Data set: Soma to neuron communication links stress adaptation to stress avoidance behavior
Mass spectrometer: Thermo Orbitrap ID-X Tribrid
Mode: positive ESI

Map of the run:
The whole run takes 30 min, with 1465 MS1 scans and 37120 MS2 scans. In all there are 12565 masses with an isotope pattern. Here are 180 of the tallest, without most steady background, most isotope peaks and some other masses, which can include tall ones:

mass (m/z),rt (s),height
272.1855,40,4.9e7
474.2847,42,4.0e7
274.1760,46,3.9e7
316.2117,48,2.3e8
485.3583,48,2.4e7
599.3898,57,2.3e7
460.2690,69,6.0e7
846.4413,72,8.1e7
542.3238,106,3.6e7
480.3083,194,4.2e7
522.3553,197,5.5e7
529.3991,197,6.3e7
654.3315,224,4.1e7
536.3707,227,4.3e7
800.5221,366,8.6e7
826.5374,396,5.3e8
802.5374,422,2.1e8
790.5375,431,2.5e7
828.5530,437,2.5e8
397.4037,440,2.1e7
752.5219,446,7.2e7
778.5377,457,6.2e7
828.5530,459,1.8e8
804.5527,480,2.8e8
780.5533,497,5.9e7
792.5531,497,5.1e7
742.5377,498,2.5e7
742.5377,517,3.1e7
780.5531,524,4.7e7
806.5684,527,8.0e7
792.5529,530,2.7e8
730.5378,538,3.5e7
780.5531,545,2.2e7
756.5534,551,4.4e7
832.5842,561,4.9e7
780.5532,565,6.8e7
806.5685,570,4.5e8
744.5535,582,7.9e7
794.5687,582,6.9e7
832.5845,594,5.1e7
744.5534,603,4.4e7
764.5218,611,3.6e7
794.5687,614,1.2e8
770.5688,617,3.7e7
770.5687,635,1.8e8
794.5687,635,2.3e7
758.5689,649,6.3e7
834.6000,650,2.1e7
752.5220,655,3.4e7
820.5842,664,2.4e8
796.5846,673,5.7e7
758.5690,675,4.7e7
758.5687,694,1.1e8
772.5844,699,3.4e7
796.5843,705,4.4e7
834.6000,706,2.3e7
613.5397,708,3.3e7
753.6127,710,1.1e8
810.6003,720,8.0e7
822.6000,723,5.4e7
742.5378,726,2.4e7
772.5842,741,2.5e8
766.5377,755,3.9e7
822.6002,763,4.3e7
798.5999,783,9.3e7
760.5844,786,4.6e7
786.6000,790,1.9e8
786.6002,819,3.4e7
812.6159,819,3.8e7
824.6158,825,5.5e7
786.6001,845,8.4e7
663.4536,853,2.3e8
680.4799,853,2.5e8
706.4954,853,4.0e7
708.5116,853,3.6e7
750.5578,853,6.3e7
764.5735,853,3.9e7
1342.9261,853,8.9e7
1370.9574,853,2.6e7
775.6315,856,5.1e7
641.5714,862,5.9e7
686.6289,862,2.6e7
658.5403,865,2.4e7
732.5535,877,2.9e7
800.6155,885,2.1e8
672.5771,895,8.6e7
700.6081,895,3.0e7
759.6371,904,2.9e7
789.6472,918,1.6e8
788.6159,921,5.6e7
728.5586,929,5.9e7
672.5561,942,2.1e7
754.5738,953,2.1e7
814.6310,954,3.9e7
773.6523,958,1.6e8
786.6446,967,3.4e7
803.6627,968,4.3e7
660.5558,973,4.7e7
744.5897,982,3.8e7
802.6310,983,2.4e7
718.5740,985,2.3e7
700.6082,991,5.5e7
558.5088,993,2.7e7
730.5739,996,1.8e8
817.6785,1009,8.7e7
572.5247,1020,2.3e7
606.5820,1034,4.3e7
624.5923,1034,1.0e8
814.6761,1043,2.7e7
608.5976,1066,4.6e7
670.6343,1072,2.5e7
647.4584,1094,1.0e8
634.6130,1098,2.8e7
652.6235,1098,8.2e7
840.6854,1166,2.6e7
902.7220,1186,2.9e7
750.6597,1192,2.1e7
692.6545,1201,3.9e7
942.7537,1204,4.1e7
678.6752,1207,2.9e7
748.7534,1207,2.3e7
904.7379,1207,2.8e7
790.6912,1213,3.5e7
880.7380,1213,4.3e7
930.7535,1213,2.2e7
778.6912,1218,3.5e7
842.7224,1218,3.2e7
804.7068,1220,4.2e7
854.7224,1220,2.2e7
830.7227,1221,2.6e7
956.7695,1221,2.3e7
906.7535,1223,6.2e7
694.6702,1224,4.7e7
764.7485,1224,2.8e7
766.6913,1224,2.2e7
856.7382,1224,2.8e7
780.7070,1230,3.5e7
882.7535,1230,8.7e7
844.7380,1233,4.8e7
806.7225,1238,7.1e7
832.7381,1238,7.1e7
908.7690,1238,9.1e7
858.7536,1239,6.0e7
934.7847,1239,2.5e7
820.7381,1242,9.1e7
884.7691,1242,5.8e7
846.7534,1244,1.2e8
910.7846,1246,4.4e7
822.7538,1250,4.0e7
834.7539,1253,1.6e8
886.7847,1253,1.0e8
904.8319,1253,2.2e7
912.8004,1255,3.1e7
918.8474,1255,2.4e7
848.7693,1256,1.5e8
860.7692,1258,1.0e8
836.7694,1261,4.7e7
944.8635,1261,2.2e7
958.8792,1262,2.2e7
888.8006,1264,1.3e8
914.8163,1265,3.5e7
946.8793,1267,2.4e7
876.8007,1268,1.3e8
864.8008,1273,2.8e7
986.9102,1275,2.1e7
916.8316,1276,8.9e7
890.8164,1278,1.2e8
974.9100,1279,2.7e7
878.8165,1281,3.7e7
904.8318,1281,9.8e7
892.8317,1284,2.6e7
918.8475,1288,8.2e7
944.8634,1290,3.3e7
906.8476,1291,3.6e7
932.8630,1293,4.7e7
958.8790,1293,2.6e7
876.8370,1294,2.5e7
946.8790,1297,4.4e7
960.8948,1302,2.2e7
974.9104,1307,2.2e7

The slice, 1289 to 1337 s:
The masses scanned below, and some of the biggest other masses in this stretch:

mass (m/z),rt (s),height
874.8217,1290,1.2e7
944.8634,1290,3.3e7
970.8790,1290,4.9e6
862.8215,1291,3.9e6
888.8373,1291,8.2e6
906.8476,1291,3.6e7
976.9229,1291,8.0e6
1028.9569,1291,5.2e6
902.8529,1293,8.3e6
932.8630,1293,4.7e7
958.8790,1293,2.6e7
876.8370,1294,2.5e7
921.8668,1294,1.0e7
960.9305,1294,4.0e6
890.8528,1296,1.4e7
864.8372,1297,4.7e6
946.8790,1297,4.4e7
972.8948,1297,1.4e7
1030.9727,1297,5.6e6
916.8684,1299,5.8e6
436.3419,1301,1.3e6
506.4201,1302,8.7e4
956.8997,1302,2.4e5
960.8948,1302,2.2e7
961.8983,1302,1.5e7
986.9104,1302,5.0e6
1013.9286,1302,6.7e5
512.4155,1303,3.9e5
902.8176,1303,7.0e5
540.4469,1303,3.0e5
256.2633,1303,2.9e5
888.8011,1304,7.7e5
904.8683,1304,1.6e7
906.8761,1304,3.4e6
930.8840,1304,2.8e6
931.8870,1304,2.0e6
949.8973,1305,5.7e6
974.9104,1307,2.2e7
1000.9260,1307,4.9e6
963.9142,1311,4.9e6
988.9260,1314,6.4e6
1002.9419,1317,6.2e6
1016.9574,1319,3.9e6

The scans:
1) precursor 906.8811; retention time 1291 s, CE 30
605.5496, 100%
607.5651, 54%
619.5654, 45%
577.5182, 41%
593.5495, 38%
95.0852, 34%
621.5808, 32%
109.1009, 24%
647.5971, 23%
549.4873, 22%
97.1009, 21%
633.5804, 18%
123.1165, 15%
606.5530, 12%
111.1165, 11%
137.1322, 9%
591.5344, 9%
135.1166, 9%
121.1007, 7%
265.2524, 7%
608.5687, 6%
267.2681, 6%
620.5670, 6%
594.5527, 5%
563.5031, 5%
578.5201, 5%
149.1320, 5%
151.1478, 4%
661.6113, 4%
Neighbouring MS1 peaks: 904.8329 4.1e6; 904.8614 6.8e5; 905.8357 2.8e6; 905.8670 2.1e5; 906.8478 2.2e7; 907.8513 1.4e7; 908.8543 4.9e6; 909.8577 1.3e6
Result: By mass alone: 137.1322 C10H17+, 135.1166 C10H15+, 123.1165 C9H15+, 121.1007 C9H13+, 111.1165 C8H15+, 109.1009 C8H13+, 97.1009 C7H13+, 95.0852 C7H11+. The spectrum may be mixed.

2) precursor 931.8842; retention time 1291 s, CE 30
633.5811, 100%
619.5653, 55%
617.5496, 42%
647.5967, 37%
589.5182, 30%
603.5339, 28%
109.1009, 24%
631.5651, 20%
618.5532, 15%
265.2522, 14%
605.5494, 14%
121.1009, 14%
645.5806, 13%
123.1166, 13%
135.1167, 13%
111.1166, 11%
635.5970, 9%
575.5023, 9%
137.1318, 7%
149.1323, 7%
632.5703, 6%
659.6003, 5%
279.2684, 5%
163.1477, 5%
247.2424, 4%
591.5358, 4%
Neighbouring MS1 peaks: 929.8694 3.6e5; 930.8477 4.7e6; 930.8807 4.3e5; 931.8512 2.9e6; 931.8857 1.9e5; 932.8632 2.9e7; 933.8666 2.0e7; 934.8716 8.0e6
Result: By mass alone: 149.1323 C11H17+, 137.1318 C10H17+, 135.1167 C10H15+, 123.1166 C9H15+, 121.1009 C9H13+, 111.1166 C8H15+, 109.1009 C8H13+. The spectrum may be mixed.

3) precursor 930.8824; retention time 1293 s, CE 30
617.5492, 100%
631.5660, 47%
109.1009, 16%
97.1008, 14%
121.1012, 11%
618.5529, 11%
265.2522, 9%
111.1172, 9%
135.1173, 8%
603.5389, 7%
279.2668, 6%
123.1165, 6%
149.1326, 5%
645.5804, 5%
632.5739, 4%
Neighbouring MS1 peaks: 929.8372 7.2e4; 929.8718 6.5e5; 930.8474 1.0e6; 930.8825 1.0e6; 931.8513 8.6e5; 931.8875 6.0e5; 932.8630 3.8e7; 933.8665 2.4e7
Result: Ion formula probably C60H116NO5+. Confidence 0.58. The spectrum may be mixed.
Peak assignments: 97.1008 C7H13+ | 109.1009 C8H13+ | 111.1172 C8H15+ | 121.1012 C9H13+ | 123.1165 C9H15+ | 135.1173 C10H15+ | 149.1326 C11H17+ | 265.2522 C18H33O+ | 279.2668 C19H35O+ | 617.5492 C40H73O4+ | 631.5660 C41H75O4+ | 645.5804 C42H77O4+

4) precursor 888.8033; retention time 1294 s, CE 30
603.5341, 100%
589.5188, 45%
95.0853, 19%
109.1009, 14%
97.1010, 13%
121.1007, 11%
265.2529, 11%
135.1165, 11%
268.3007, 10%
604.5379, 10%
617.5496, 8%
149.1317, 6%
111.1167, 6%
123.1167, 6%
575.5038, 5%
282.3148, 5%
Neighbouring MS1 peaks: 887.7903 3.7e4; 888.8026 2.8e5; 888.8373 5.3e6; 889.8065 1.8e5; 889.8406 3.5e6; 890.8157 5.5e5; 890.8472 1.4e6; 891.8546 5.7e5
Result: Ion formula probably C56H106NO6+. The spectrum may be mixed.
Peak assignments: 95.0853 C7H11+ | 97.1010 C7H13+ | 109.1009 C8H13+ | 111.1167 C8H15+ | 121.1007 C9H13+ | 123.1167 C9H15+ | 135.1165 C10H15+ | 149.1317 C11H17+ | 265.2529 C18H33O+ | 282.3148 C19H40N+ | 575.5038 C37H67O4+ | 589.5188 C38H69O4+ | 603.5341 C39H71O4+ | 617.5496 C40H73O4+

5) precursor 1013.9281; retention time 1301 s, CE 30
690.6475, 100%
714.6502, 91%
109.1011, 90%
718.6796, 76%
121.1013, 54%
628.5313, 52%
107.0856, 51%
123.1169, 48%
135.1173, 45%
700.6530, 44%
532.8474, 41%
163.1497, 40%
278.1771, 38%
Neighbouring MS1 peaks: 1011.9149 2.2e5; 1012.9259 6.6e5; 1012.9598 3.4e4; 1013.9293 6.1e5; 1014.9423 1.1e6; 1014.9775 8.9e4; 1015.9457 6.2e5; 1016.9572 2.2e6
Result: Ion formula C65H122NO6+; adduct and structure open. What was isolated is the M+1 isotope of that ion.

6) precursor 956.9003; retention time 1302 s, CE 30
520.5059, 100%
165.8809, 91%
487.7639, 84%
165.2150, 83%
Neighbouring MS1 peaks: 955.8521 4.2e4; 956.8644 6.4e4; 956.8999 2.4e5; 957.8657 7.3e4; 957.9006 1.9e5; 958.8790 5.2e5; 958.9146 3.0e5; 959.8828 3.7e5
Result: Ion formula probably C62H118NO5+. This ion alone may not settle the call. Much of the strong signal is not assigned to this ion.

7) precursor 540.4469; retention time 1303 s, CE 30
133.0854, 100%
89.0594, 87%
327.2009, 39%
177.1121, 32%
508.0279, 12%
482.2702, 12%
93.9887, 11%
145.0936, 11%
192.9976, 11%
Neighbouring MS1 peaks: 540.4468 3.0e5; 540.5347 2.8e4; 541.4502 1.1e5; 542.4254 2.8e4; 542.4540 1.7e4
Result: [M+NH4]+ of C28H58O8; a weak lead is CCCCCCCCCCCCCCOCCOCCOCCOCCOCCOCCOCCO or something close to it. Confidence 0.59. Likely class: Organooxygen compounds.
Peak assignments: 327.2009 C14H31O8+

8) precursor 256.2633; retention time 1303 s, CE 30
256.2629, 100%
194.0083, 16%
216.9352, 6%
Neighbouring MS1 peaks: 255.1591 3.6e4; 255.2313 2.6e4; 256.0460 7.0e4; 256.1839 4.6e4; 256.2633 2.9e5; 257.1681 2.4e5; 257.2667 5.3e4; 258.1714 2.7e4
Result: Ion formula probably C16H34NO+. This scan alone may not settle the call.

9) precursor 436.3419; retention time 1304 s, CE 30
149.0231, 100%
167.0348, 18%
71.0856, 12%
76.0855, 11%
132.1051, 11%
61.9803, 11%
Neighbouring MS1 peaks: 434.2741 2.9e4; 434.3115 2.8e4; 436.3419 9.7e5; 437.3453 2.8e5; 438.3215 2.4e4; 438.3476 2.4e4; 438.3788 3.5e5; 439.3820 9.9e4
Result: Likely formula C26H42O4 ([M+NH4]+, ion C26H46NO4+). Confidence 0.90. Likely class: Benzene and substituted derivatives. This scan alone may not settle the call.
Peak assignments: 71.0856 C5H11+ | 149.0231 C8H5O3+

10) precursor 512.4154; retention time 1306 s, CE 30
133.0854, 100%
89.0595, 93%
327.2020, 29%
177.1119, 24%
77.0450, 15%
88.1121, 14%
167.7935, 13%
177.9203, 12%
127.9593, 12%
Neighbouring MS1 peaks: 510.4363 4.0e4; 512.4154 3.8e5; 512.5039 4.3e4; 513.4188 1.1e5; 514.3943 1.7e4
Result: Likely formula C26H54O8 ([M+NH4]+, ion C26H58NO8+). Confidence 0.94. Likely class: Organooxygen compounds.
Peak assignments: 89.0595 C4H9O2+ | 133.0854 C6H13O3+ | 177.1119 C8H17O4+

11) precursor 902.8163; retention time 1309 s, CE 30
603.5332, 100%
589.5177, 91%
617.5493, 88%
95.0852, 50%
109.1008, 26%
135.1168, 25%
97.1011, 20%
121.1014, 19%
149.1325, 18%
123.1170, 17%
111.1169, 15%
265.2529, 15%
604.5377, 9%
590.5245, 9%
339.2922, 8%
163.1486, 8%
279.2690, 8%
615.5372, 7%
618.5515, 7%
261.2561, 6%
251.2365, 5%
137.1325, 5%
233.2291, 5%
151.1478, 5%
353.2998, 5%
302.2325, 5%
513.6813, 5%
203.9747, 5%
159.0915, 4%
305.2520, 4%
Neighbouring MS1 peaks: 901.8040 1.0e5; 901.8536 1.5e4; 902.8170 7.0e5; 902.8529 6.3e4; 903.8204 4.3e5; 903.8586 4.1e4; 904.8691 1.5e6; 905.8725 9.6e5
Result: Level 3: TG 54:3 | C57H104O6 | [M+NH4]+. Sum composition; the individual chains are not resolved.
Peak assignments: 95.0852 C7H11+ | 97.1011 C7H13+ | 109.1008 C8H13+ | 111.1169 C8H15+ | 121.1014 C9H13+ | 123.1170 C9H15+ | 135.1168 C10H15+ | 137.1325 C10H17+ | 149.1325 C11H17+ | 151.1478 C11H19+ | 163.1486 C12H19+ | 251.2365 C17H31O+ | 265.2529 C18H33O+ | 302.2325 C16H32NO4+ | 589.5177 C38H69O4+ | 603.5332 C39H71O4+ | 617.5493 C40H73O4+

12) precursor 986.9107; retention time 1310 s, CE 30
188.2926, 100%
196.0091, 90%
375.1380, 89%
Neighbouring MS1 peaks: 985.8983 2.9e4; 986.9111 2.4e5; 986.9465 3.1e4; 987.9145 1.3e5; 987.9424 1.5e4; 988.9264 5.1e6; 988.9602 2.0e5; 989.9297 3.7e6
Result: Ion formula probably C63H120NO6+. This scan alone may not settle the call. Much of the strong signal is not assigned to this ion.

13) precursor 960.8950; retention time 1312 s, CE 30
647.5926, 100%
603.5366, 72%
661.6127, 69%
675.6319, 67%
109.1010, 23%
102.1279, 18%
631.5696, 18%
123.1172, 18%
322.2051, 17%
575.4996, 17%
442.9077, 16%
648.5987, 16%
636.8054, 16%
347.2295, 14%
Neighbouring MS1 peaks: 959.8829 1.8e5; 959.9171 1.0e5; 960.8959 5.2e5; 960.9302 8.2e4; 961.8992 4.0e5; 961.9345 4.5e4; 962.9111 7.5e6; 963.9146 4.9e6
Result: Ion formula C61H118NO6+; adduct and structure open. This scan alone may not settle the call.

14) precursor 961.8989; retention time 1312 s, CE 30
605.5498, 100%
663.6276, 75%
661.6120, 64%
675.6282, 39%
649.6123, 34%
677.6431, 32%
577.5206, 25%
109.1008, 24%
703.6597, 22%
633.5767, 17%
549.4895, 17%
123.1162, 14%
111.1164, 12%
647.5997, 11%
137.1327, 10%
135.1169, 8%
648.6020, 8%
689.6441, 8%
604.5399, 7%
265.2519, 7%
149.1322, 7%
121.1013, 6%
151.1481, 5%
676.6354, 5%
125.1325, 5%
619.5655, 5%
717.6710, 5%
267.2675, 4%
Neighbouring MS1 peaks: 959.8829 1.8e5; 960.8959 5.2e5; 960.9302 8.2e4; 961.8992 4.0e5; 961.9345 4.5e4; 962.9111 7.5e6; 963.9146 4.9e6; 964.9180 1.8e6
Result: Ion formula probably C61H118NO6+.

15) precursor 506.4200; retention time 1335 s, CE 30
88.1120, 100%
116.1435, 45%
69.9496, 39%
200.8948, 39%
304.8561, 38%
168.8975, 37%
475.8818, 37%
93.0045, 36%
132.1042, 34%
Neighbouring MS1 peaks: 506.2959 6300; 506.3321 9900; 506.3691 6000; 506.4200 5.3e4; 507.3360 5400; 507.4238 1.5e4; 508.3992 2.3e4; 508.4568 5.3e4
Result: Ion formula probably C31H56NO4+. Much of the strong signal is not assigned to this ion.

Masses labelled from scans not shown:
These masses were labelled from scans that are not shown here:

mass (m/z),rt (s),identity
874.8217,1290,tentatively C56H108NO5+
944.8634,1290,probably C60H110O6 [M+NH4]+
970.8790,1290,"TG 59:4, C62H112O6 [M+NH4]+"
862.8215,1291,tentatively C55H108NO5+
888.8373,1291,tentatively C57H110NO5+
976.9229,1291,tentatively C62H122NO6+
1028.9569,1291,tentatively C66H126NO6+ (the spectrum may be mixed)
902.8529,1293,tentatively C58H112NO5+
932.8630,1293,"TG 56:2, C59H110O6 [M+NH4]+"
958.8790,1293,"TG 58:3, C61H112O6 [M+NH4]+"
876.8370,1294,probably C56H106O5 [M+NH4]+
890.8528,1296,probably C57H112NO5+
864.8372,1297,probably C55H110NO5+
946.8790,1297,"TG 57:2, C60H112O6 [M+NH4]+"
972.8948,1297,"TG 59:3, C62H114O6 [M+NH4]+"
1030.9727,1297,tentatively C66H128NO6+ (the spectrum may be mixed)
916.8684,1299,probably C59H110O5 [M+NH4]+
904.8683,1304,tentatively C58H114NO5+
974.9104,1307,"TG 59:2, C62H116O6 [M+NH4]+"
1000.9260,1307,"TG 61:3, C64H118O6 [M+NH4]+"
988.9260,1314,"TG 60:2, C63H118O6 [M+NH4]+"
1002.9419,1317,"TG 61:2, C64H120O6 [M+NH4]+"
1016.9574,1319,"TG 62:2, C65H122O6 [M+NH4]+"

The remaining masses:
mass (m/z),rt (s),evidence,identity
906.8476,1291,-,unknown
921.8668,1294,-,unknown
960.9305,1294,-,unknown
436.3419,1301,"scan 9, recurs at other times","probably C26H42O4 [M+NH4]+ (perhaps background, or a peak's tail)"
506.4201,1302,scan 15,tentatively C31H56NO4+ (the spectrum may be mixed)
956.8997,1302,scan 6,tentatively C62H118NO5+ (the spectrum may be mixed)
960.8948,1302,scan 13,probably C61H118NO6+
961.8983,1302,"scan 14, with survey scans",probably an isotope peak of 960.8948
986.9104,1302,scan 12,tentatively C63H120NO6+ (the spectrum may be mixed)
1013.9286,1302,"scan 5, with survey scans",probably an isotope peak of 1012.9260
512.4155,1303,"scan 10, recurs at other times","probably C26H54O8 [M+NH4]+ (perhaps background, or a peak's tail)"
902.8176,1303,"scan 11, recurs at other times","TG 54:3, C57H104O6 [M+NH4]+ (perhaps background, or a peak's tail)"
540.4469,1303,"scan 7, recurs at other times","tentatively CCCCCCCCCCCCCCOCCOCCOCCOCCOCCOCCOCCO or an isomer, C28H58O8 [M+NH4]+, usually a lab contaminant (perhaps background, or a peak's tail)"
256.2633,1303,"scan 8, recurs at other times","tentatively C16H34NO+ (perhaps background, or a peak's tail)"
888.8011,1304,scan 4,tentatively C56H106NO6+ (the spectrum may be mixed)
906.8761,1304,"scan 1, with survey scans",probably an isotope peak of 904.8683
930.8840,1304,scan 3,tentatively C60H116NO5+ (the spectrum may be mixed)
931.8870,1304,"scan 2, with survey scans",probably an isotope peak of 930.8840
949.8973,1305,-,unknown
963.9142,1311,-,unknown